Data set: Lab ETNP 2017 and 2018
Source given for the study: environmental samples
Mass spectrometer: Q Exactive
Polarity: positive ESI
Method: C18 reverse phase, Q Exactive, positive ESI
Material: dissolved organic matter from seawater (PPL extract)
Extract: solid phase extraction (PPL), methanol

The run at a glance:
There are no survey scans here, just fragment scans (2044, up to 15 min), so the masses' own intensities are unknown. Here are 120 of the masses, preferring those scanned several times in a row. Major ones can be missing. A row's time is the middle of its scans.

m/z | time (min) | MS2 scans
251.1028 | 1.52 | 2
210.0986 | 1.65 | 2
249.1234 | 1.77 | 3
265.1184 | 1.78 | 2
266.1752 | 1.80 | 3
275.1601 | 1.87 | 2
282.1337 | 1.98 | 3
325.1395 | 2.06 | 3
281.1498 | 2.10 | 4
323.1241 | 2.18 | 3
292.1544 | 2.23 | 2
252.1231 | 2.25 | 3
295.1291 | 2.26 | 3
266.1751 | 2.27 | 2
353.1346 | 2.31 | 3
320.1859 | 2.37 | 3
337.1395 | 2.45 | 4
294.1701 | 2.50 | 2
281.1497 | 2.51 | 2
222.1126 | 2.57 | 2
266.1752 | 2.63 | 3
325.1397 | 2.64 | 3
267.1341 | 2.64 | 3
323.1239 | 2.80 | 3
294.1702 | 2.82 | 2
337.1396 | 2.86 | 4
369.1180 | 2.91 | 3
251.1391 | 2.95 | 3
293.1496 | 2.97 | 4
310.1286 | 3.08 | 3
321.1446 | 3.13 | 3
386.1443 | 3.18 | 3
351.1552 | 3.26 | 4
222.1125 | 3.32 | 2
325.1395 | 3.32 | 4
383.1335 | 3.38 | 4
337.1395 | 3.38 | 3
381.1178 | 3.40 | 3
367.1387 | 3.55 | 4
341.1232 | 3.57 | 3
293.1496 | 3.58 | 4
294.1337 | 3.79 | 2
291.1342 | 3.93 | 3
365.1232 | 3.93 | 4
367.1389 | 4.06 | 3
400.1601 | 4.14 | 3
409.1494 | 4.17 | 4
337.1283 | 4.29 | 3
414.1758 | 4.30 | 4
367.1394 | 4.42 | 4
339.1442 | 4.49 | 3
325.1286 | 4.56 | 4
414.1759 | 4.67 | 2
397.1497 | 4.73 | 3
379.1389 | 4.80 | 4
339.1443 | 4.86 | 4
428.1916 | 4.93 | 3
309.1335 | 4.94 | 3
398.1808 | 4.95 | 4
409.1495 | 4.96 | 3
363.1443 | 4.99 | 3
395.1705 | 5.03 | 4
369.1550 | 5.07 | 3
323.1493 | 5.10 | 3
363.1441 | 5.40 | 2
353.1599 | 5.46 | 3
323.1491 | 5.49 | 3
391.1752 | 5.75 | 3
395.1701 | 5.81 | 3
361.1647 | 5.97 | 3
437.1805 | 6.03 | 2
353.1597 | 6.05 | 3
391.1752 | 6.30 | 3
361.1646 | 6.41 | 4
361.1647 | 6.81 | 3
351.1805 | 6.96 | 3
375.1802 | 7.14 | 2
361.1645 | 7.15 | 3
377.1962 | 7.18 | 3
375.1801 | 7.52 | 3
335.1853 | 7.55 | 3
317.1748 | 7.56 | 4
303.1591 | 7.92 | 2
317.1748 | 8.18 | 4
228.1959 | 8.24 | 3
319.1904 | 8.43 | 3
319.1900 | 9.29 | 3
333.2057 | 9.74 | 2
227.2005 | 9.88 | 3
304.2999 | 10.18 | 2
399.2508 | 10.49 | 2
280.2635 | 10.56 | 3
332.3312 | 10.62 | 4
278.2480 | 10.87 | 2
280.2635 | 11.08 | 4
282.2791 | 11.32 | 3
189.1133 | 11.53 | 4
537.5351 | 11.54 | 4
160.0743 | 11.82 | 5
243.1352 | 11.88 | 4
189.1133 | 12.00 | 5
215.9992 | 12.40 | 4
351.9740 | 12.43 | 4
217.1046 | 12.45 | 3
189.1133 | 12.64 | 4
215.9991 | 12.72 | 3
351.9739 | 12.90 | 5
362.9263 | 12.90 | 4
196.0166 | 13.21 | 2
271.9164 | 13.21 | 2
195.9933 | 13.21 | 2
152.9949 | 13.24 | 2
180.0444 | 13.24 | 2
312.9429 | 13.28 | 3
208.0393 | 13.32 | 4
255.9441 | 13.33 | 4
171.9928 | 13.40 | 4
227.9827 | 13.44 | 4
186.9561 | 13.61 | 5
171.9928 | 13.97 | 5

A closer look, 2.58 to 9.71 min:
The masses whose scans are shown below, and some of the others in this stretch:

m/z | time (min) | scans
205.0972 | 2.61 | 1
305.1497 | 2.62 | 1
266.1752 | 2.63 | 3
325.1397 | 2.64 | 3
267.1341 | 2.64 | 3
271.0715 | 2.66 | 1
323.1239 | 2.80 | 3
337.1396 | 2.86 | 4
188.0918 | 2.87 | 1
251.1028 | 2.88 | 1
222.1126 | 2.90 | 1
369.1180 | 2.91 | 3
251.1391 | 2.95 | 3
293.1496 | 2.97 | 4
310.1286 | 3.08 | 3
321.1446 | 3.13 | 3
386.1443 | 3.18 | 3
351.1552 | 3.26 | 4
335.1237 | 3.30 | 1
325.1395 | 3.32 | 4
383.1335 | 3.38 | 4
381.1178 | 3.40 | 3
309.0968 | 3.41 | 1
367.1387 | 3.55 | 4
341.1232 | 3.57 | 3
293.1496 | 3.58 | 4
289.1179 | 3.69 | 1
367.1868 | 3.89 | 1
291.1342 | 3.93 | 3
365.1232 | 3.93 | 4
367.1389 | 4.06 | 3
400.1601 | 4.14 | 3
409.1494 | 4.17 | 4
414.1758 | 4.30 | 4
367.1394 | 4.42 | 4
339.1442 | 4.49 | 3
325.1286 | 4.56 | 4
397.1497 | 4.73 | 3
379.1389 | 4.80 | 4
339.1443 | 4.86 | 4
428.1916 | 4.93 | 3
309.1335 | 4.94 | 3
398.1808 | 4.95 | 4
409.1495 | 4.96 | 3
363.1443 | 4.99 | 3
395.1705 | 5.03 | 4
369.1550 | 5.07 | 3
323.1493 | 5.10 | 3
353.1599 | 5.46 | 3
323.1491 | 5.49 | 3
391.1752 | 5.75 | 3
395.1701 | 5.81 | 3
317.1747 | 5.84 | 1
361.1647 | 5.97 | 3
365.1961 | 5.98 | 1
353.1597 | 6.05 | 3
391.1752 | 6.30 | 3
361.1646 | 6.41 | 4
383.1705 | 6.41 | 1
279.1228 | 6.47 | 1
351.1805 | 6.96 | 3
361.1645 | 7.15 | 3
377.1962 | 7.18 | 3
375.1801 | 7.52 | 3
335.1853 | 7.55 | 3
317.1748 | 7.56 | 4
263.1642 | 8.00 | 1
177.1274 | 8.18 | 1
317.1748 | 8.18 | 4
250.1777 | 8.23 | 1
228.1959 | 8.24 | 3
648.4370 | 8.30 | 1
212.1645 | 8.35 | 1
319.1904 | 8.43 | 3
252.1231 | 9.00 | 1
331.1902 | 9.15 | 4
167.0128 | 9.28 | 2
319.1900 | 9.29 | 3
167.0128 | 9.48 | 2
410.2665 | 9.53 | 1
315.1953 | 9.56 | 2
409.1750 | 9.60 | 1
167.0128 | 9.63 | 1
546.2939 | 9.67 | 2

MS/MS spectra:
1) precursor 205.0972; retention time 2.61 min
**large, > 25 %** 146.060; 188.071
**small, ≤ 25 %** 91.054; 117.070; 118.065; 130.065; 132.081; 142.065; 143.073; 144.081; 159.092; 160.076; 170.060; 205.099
Neutral formula C11H12N2O2 ([M+H]+); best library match Tryptophan, SMILES NC(Cc1c[nH]c2ccccc12)C(=O)O. The isomer O=C(O)CNCc1c[nH]c2ccccc12 fits about as well.
Peak assignments:
  118.065: C8H8N+ (loss of C3H5NO2)
  130.065: C9H8N+ (loss of C2H5NO2)
  132.081: C9H10N+ (loss of C2H3NO2)
  142.065: C10H8N+ (loss of CH5NO2)
  144.081: C10H10N+ (loss of CH3NO2)
  146.060: C9H8NO+ (loss of C2H5NO)
  159.092: C10H11N2+ (loss of CH2O2)
  160.076: C10H10NO+ (loss of CH3NO)
  170.060: C11H8NO+ (loss of H2O + NH3)
  188.071: C11H10NO2+ (loss of NH3)
  205.099: C11H13N2O2+ precursor

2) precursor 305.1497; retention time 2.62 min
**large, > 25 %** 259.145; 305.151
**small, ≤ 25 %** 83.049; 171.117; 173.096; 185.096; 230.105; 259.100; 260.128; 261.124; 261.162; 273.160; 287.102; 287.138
Tentative composition C16H21N2O4+.
Peak assignments:
  83.049: C5H7O+
  171.117: C13H15+
  173.096: C12H13O+
  185.096: C13H13O+
  259.145: C15H19N2O2+ (loss of CH2O2)
  260.128: C15H18NO3+ (loss of CH3NO)
  261.124: C14H17N2O3+ (loss of C2H4O)
  287.138: C16H19N2O3+ (loss of H2O)
  305.151: C16H21N2O4+ precursor

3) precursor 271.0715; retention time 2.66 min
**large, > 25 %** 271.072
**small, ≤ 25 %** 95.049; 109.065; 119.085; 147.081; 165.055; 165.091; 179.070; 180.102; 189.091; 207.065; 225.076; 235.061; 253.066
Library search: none. No confident formula. Fragments with one fitting formula: 119.085 C9H11+, 109.065 C7H9O+, 95.049 C6H7O+.

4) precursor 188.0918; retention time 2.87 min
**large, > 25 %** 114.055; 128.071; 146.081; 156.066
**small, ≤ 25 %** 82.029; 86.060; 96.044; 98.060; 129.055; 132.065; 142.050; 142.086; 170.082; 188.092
Likely formula C8H13NO4 ([M+H]+, ion C8H14NO4+).
Candidates for C8H13NO4 [M+H]+, with the chance of each:
  methyl (2S,4R)-1-acetyl-4-hydroxypyrrolidine-2-carboxylate, COC(=O)C1CC(O)CN1C(C)=O, p=0.08
  methyl (Z)-2-acetamido-4-methoxybut-2-enoate, COCC=C(NC(C)=O)C(=O)OC, p=0.06
  none of these, p=0.86
Peak assignments:
  82.029: C4H4NO+
  86.060: C4H8NO+
  96.044: C5H6NO+ (loss of C3H8O3)
  114.055: C5H8NO2+ (loss of C3H6O2)
  128.071: C6H10NO2+ (loss of C2H4O2)
  142.050: C6H8NO3+ (loss of C2H6O)
  142.086: C7H12NO2+ (loss of CH2O2)
  146.081: C6H12NO3+ (loss of C2H2O)
  156.066: C7H10NO3+ (loss of CH4O)
  188.092: C8H14NO4+ precursor

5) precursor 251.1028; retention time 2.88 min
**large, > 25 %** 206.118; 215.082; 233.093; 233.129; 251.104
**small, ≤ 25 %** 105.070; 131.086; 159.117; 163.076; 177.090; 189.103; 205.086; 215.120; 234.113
Composition C12H15N2O4+; not identified further.
Peak assignments:
  105.070: C8H9+
  131.086: C10H11+
  163.076: C10H11O2+ (loss of C2H4N2O2)
  177.090: C11H13O2+ (loss of CH2N2O2)
  189.103: C11H13N2O+ (loss of CH2O3)
  215.082: C12H11N2O2+ (loss of 2 H2O)
  233.093: C12H13N2O3+ (loss of H2O)
  251.104: C12H15N2O4+ precursor

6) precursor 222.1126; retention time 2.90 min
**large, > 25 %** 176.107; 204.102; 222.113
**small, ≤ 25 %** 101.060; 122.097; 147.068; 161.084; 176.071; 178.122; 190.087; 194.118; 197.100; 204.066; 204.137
Likely formula C12H15NO3 ([M+H]+, ion C12H16NO3+).
Peak assignments:
  101.060: C5H9O2+
  122.097: C8H12N+
  161.084: C10H11NO+•
  176.071: C10H10NO2+ (loss of C2H6O)
  176.107: C11H14NO+ (loss of CH2O2)
  178.122: C11H16NO+ (loss of CO2)
  194.118: C11H16NO2+ (loss of CO)
  204.102: C12H14NO2+ (loss of H2O)
  222.113: C12H16NO3+ precursor

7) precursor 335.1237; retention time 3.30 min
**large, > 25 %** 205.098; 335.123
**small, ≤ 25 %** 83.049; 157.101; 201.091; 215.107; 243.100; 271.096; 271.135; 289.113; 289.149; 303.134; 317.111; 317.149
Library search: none. No confident formula. Fragments with one fitting formula: 157.101 C12H13+, 83.049 C5H7O+.

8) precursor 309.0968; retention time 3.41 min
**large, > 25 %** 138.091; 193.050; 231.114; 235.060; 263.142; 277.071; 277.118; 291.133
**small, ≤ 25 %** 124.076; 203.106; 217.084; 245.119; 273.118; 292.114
Tentative composition C15H17O7+. A better scan would help confirm this.

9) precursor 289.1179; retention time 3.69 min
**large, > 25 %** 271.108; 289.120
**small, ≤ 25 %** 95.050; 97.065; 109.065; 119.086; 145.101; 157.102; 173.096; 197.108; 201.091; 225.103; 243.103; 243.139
Likely formula C15H16N2O4 ([M+H]+, ion C15H17N2O4+). A better scan would help confirm this.
Peak assignments:
  271.108: C15H15N2O3+ (loss of H2O)
  289.120: C15H17N2O4+ precursor

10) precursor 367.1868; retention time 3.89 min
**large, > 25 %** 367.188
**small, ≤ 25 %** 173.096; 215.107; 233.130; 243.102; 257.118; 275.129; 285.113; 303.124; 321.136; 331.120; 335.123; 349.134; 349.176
Tentative composition C18H27N2O6+. A better scan would help confirm this.
Peak assignments:
  173.096: C12H13O+
  215.107: C14H15O2+
  243.102: C15H15O3+
  257.118: C16H17O3+
  275.129: C16H19O4+ (loss of C2H8N2O2)
  349.176: C18H25N2O5+ (loss of H2O)
  367.188: C18H27N2O6+ precursor

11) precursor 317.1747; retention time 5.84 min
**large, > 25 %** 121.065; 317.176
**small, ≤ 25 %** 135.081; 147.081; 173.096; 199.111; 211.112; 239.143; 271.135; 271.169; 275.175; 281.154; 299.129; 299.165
Likely formula C19H24O4 ([M+H]+, ion C19H25O4+).
Peak assignments:
  121.065: C8H9O+
  135.081: C9H11O+
  147.081: C10H11O+
  173.096: C12H13O+
  199.111: C14H15O+
  211.112: C15H15O+
  239.143: C17H19O+ (loss of C2H6O3)
  271.169: C18H23O2+ (loss of CH2O2)
  281.154: C19H21O2+ (loss of 2 H2O)
  317.176: C19H25O4+ precursor

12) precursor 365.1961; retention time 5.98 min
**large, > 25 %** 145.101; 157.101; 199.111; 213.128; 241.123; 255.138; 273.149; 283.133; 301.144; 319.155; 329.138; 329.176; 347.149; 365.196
Likely formula C20H28O6 ([M+H]+, ion C20H29O6+).
Peak assignments:
  157.101: C12H13+
  199.111: C14H15O+
  213.128: C15H17O+
  255.138: C17H19O2+
  273.149: C17H21O3+ (loss of C3H8O3)
  283.133: C18H19O3+
  301.144: C18H21O4+
  319.155: C18H23O5+ (loss of C2H6O)
  329.176: C20H25O4+ (loss of 2 H2O)
  365.196: C20H29O6+ precursor

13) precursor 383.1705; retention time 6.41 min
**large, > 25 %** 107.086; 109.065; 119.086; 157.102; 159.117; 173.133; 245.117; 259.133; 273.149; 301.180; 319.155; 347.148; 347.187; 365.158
Likely formula C19H26O8 ([M+H]+, ion C19H27O8+).
Peak assignments:
  107.086: C8H11+
  109.065: C7H9O+
  119.086: C9H11+
  157.102: C12H13+
  159.117: C12H15+
  173.133: C13H17+
  245.117: C15H17O3+
  259.133: C16H19O3+
  273.149: C17H21O3+
  319.155: C18H23O5+ (loss of CH2O2 + H2O)
  347.148: C19H23O6+ (loss of 2 H2O)

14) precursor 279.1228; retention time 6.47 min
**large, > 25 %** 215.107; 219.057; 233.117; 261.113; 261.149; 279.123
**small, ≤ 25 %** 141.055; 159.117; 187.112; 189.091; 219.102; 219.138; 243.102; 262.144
Composition C15H19O5+; not identified further. A better scan would help confirm this.
Peak assignments:
  141.055: C7H9O3+
  159.117: C12H15+
  187.112: C13H15O+ (loss of C2H4O4)
  189.091: C12H13O2+ (loss of C3H6O3)
  215.107: C14H15O2+ (loss of CH2O2 + H2O)
  219.102: C13H15O3+ (loss of C2H4O2)
  233.117: C14H17O3+ (loss of CH2O2)
  243.102: C15H15O3+ (loss of 2 H2O)
  261.113: C15H17O4+ (loss of H2O)
  279.123: C15H19O5+ precursor

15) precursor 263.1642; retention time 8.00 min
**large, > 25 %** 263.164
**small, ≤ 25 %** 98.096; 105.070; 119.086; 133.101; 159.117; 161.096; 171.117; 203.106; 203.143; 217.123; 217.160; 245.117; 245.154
Composition C16H23O3+; not identified further.
Peak assignments:
  105.070: C8H9+
  119.086: C9H11+
  133.101: C10H13+
  159.117: C12H15+
  161.096: C11H13O+
  171.117: C13H15+ (loss of C3H8O3)
  203.106: C13H15O2+ (loss of C3H8O)
  203.143: C14H19O+ (loss of C2H4O2)
  217.123: C14H17O2+ (loss of C2H6O)
  217.160: C15H21O+ (loss of CH2O2)
  245.154: C16H21O2+ (loss of H2O)
  263.164: C16H23O3+ precursor

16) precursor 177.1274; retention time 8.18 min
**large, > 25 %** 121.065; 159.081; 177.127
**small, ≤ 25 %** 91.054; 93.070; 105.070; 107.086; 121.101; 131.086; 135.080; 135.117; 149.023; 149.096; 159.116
Composition C12H17O+; not identified further.
Peak assignments:
  91.054: C7H7+ (loss of C5H10O)
  93.070: C7H9+ (loss of C5H8O)
  105.070: C8H9+ (loss of C4H8O)
  107.086: C8H11+ (loss of C4H6O)
  121.065: C8H9O+ (loss of C4H8)
  121.101: C9H13+ (loss of C3H4O)
  131.086: C10H11+ (loss of C2H6O)
  135.080: C9H11O+ (loss of C3H6)
  135.117: C10H15+ (loss of C2H2O)
  149.096: C10H13O+ (loss of C2H4)
  159.116: C12H15+ (loss of H2O)
  177.127: C12H17O+ precursor

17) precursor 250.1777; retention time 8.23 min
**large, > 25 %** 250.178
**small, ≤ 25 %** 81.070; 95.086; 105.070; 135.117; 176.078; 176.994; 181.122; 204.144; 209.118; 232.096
[M+Na]+ of C13H25NO2; a weak lead is 13-aminotridec-8-enoic acid, NCCCCC=CCCCCCCC(=O)O or something close to it. This ion alone may not settle the call.
Peak assignments:
  81.070: C6H9+
  95.086: C7H11+
  105.070: C8H9+
  135.117: C10H15+
  181.122: C11H17O2+
  250.178: C13H25NNaO2+ precursor

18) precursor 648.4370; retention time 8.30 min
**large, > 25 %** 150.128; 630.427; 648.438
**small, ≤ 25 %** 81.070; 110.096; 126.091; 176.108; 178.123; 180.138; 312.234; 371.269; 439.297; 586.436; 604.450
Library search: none. Candidate ion formulas, none certain: C39H58N3O5+, score 0.76. If right, neutral C39H57N3O5, [M+H]+. Assuming C39H58N3O5+: assigned ions: 630.427 C39H56N3O4+, 586.436 C38H56N3O2+, 371.269 C23H35N2O2+, 180.138 C11H18NO+, 178.123 C11H16NO+, 176.108 C11H14NO+, 150.128 C10H16N+, 126.091 C7H12NO+, 110.096 C7H12N+, 81.070 C6H9+. Precursor loses H2O to 630.427.

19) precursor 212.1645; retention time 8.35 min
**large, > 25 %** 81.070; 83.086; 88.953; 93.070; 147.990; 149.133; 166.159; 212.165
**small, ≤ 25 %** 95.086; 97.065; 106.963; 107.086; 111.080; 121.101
Composition C12H22NO2+; not identified further.
Candidates, with the chance of each:
  azacyclotridecane-2,13-dione, O=C1CCCCCCCCCCC(=O)N1 as [M+H]+, p=0.16
  12-amino-12-oxododecanoic acid, NC(=O)CCCCCCCCCCC(=O)O as [M+H-H2O]+ (in silico), p=0.09
  none of these, p=0.75
Peak assignments:
  81.070: C6H9+
  83.086: C6H11+
  93.070: C7H9+
  95.086: C7H11+
  97.065: C6H9O+
  107.086: C8H11+
  111.080: C7H11O+
  121.101: C9H13+ (loss of C3H9NO2)
  149.133: C11H17+ (loss of CH5NO2)
  166.159: C11H20N+ (loss of CH2O2)
  212.165: C12H22NO2+ precursor

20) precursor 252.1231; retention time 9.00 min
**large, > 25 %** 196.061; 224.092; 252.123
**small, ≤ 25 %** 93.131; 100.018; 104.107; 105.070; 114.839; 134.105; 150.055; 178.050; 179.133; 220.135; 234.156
[M+H]+ of C13H17NO4, probably CCOC(=O)c1cc(C(=O)OCC)c(C)nc1C.
Candidates for C13H17NO4 [M+H]+, with the chance of each:
  CCOC(=O)c1cc(C(=O)OCC)c(C)nc1C, p=0.73
  diethyl 2-ethylpyridine-3,5-dicarboxylate, CCOC(=O)c1cnc(CC)c(C(=O)OCC)c1, p=0.08
  none of these, p=0.19
Peak assignments:
  178.050: C9H8NO3+ (loss of C4H10O)
  196.061: C9H10NO4+ (loss of C4H8)
  224.092: C11H14NO4+ (loss of C2H4)
  252.123: C13H18NO4+ precursor

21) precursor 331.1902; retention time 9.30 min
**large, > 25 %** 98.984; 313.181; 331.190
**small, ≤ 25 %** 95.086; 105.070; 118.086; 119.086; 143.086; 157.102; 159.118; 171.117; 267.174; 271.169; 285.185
Composition C20H27O4+; not identified further.
Peak assignments:
  95.086: C7H11+
  105.070: C8H9+
  119.086: C9H11+
  143.086: C11H11+
  157.102: C12H13+
  159.118: C12H15+
  171.117: C13H15+
  267.174: C19H23O+ (loss of CH2O2 + H2O)
  271.169: C18H23O2+ (loss of C2H4O2)
  285.185: C19H25O2+ (loss of CH2O2)
  313.181: C20H25O3+ (loss of H2O)
  331.190: C20H27O4+ precursor

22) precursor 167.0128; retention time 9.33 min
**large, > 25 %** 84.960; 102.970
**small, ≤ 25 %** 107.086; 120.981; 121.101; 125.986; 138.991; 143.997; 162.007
Likely inorganic or metal-containing ion.

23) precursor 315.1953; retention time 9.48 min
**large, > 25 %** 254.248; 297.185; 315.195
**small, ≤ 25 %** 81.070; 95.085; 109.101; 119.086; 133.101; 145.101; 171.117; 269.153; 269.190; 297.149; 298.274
Composition C20H27O3+; not identified further.

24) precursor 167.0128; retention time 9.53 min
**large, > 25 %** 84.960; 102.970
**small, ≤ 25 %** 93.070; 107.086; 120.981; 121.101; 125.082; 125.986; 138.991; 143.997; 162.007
Likely inorganic or metal-containing ion.

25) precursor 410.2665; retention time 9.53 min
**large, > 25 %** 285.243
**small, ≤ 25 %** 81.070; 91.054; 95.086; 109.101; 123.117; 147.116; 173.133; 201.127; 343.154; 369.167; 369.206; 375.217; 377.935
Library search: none. Candidate ion formulas, none certain: C19H41NO6P+, score 0.32. Fragments with one fitting formula: 173.133 C13H17+, 147.116 C11H15+, 123.117 C9H15+, 109.101 C8H13+, 95.086 C7H11+, 91.054 C7H7+, 81.070 C6H9+.

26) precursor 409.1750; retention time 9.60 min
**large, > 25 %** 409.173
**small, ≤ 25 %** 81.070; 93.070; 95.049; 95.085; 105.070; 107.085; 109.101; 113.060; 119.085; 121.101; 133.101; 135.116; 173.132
Tentative composition C21H26N2NaO5+. This ion alone may not settle the call.
Peak assignments:
  81.070: C6H9+
  93.070: C7H9+
  95.049: C6H7O+
  95.085: C7H11+
  105.070: C8H9+
  107.085: C8H11+
  109.101: C8H13+
  113.060: C6H9O2+
  119.085: C9H11+
  121.101: C9H13+
  133.101: C10H13+
  135.116: C10H15+
  173.132: C13H17+
  409.173: C21H26N2NaO5+ precursor

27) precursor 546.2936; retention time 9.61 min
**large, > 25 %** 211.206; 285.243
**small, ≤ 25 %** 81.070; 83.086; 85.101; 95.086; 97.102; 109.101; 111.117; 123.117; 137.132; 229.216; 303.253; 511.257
A weak lead: SQMG 14:0, C23H44O11S, [M+NH4]+.
Peak assignments:
  81.070: C6H9+
  83.086: C6H11+
  85.101: C6H13+
  95.086: C7H11+
  97.102: C7H13+
  109.101: C8H13+
  111.117: C8H15+
  123.117: C9H15+
  211.206: C14H27O+
  229.216: C14H29O2+
  285.243: C17H33O3+
  303.253: C17H35O4+
  511.257: C23H43O10S+ (loss of H2O + NH3)

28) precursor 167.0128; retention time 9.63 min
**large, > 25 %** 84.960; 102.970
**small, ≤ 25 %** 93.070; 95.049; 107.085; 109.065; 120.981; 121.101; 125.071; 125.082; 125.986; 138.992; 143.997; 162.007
Likely inorganic or metal-containing ion.

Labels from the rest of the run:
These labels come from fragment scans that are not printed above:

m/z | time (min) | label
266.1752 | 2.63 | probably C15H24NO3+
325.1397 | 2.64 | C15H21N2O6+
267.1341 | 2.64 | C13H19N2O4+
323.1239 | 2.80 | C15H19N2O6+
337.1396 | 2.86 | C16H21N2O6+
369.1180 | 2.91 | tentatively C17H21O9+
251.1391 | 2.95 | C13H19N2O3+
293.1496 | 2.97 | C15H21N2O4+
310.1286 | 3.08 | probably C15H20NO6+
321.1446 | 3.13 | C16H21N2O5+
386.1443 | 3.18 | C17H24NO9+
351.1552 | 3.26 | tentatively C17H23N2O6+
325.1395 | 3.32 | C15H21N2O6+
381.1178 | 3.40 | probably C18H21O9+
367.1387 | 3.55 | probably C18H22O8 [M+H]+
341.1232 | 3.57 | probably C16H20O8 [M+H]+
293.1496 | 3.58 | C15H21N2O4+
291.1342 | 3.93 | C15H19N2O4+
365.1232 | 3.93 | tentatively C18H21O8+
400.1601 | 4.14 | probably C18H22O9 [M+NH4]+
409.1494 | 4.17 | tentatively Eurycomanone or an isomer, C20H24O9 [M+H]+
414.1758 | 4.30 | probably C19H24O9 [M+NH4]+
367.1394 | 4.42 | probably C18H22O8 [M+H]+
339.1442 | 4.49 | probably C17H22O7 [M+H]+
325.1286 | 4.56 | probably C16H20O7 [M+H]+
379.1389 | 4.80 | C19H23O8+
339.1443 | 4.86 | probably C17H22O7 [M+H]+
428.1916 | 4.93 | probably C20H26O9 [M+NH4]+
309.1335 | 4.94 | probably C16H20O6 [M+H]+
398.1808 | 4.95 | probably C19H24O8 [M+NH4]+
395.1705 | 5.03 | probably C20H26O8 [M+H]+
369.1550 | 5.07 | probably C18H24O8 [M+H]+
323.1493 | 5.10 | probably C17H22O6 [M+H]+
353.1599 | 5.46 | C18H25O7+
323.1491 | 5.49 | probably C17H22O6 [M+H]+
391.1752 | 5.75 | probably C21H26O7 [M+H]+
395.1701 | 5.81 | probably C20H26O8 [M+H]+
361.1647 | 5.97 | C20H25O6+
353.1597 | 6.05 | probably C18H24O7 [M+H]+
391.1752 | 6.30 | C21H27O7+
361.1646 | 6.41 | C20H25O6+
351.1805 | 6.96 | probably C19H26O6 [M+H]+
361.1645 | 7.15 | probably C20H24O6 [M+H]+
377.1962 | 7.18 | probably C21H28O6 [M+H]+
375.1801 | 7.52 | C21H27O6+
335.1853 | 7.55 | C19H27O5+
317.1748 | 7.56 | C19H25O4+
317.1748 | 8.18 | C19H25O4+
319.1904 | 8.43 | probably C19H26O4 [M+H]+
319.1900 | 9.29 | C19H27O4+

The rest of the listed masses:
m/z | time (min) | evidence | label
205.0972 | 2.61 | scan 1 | putatively Tryptophan or an isomer, C11H12N2O2 [M+H]+
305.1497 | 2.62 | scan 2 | tentatively C16H21N2O4+
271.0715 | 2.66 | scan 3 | unknown
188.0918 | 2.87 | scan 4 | probably C8H13NO4 [M+H]+
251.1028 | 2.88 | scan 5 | C12H15N2O4+
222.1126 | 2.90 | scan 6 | probably C12H15NO3 [M+H]+
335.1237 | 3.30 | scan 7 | unknown
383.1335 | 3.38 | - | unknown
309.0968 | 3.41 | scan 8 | tentatively C15H17O7+
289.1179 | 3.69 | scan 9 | probably C15H16N2O4 [M+H]+
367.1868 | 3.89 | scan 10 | tentatively C18H27N2O6+
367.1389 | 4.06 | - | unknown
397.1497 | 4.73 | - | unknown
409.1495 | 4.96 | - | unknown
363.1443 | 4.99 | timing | probably [M+H-H2O]+ of the molecule that gives 398.1808 (C19H24O8)
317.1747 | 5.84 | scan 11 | probably C19H24O4 [M+H]+
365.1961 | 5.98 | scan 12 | probably C20H28O6 [M+H]+
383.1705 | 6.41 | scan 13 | probably C19H26O8 [M+H]+
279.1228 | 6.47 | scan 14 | probably C15H19O5+
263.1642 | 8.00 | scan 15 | C16H23O3+
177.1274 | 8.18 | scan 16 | C12H17O+
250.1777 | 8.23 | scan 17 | tentatively 13-aminotridec-8-enoic acid or an isomer, C13H25NO2 [M+Na]+
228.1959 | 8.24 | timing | probably [M+H]+ of the molecule that gives 250.1777 (tentatively 13-aminotridec-8-enoic acid or an isomer)
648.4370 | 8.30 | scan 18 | unknown
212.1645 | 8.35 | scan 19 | C12H22NO2+
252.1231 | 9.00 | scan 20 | likely CCOC(=O)c1cc(C(=O)OCC)c(C)nc1C, C13H17NO4 [M+H]+
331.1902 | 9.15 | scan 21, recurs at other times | C20H27O4+ (perhaps background, or a peak's tail)
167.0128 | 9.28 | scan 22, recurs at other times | probably an inorganic or metal-containing ion (perhaps background, or a peak's tail)
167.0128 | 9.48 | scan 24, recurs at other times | probably an inorganic or metal-containing ion (perhaps background, or a peak's tail)
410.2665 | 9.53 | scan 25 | unknown
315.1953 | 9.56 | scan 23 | probably C20H27O3+
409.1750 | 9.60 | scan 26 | tentatively C21H26N2NaO5+
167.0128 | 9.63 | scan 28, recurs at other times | probably an inorganic or metal-containing ion (perhaps background, or a peak's tail)
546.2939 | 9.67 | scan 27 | tentatively SQMG 14:0, C23H44O11S [M+NH4]+

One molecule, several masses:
- At 4.95 min, 2 masses probably come from one molecule, C19H24O8: 398.1808 [M+NH4]+ and 363.1443 [M+H-H2O]+.
- At 8.23 min, 2 masses probably come from one molecule, tentatively 13-aminotridec-8-enoic acid or an isomer (C13H25NO2): 250.1777 [M+Na]+ and 228.1959 [M+H]+.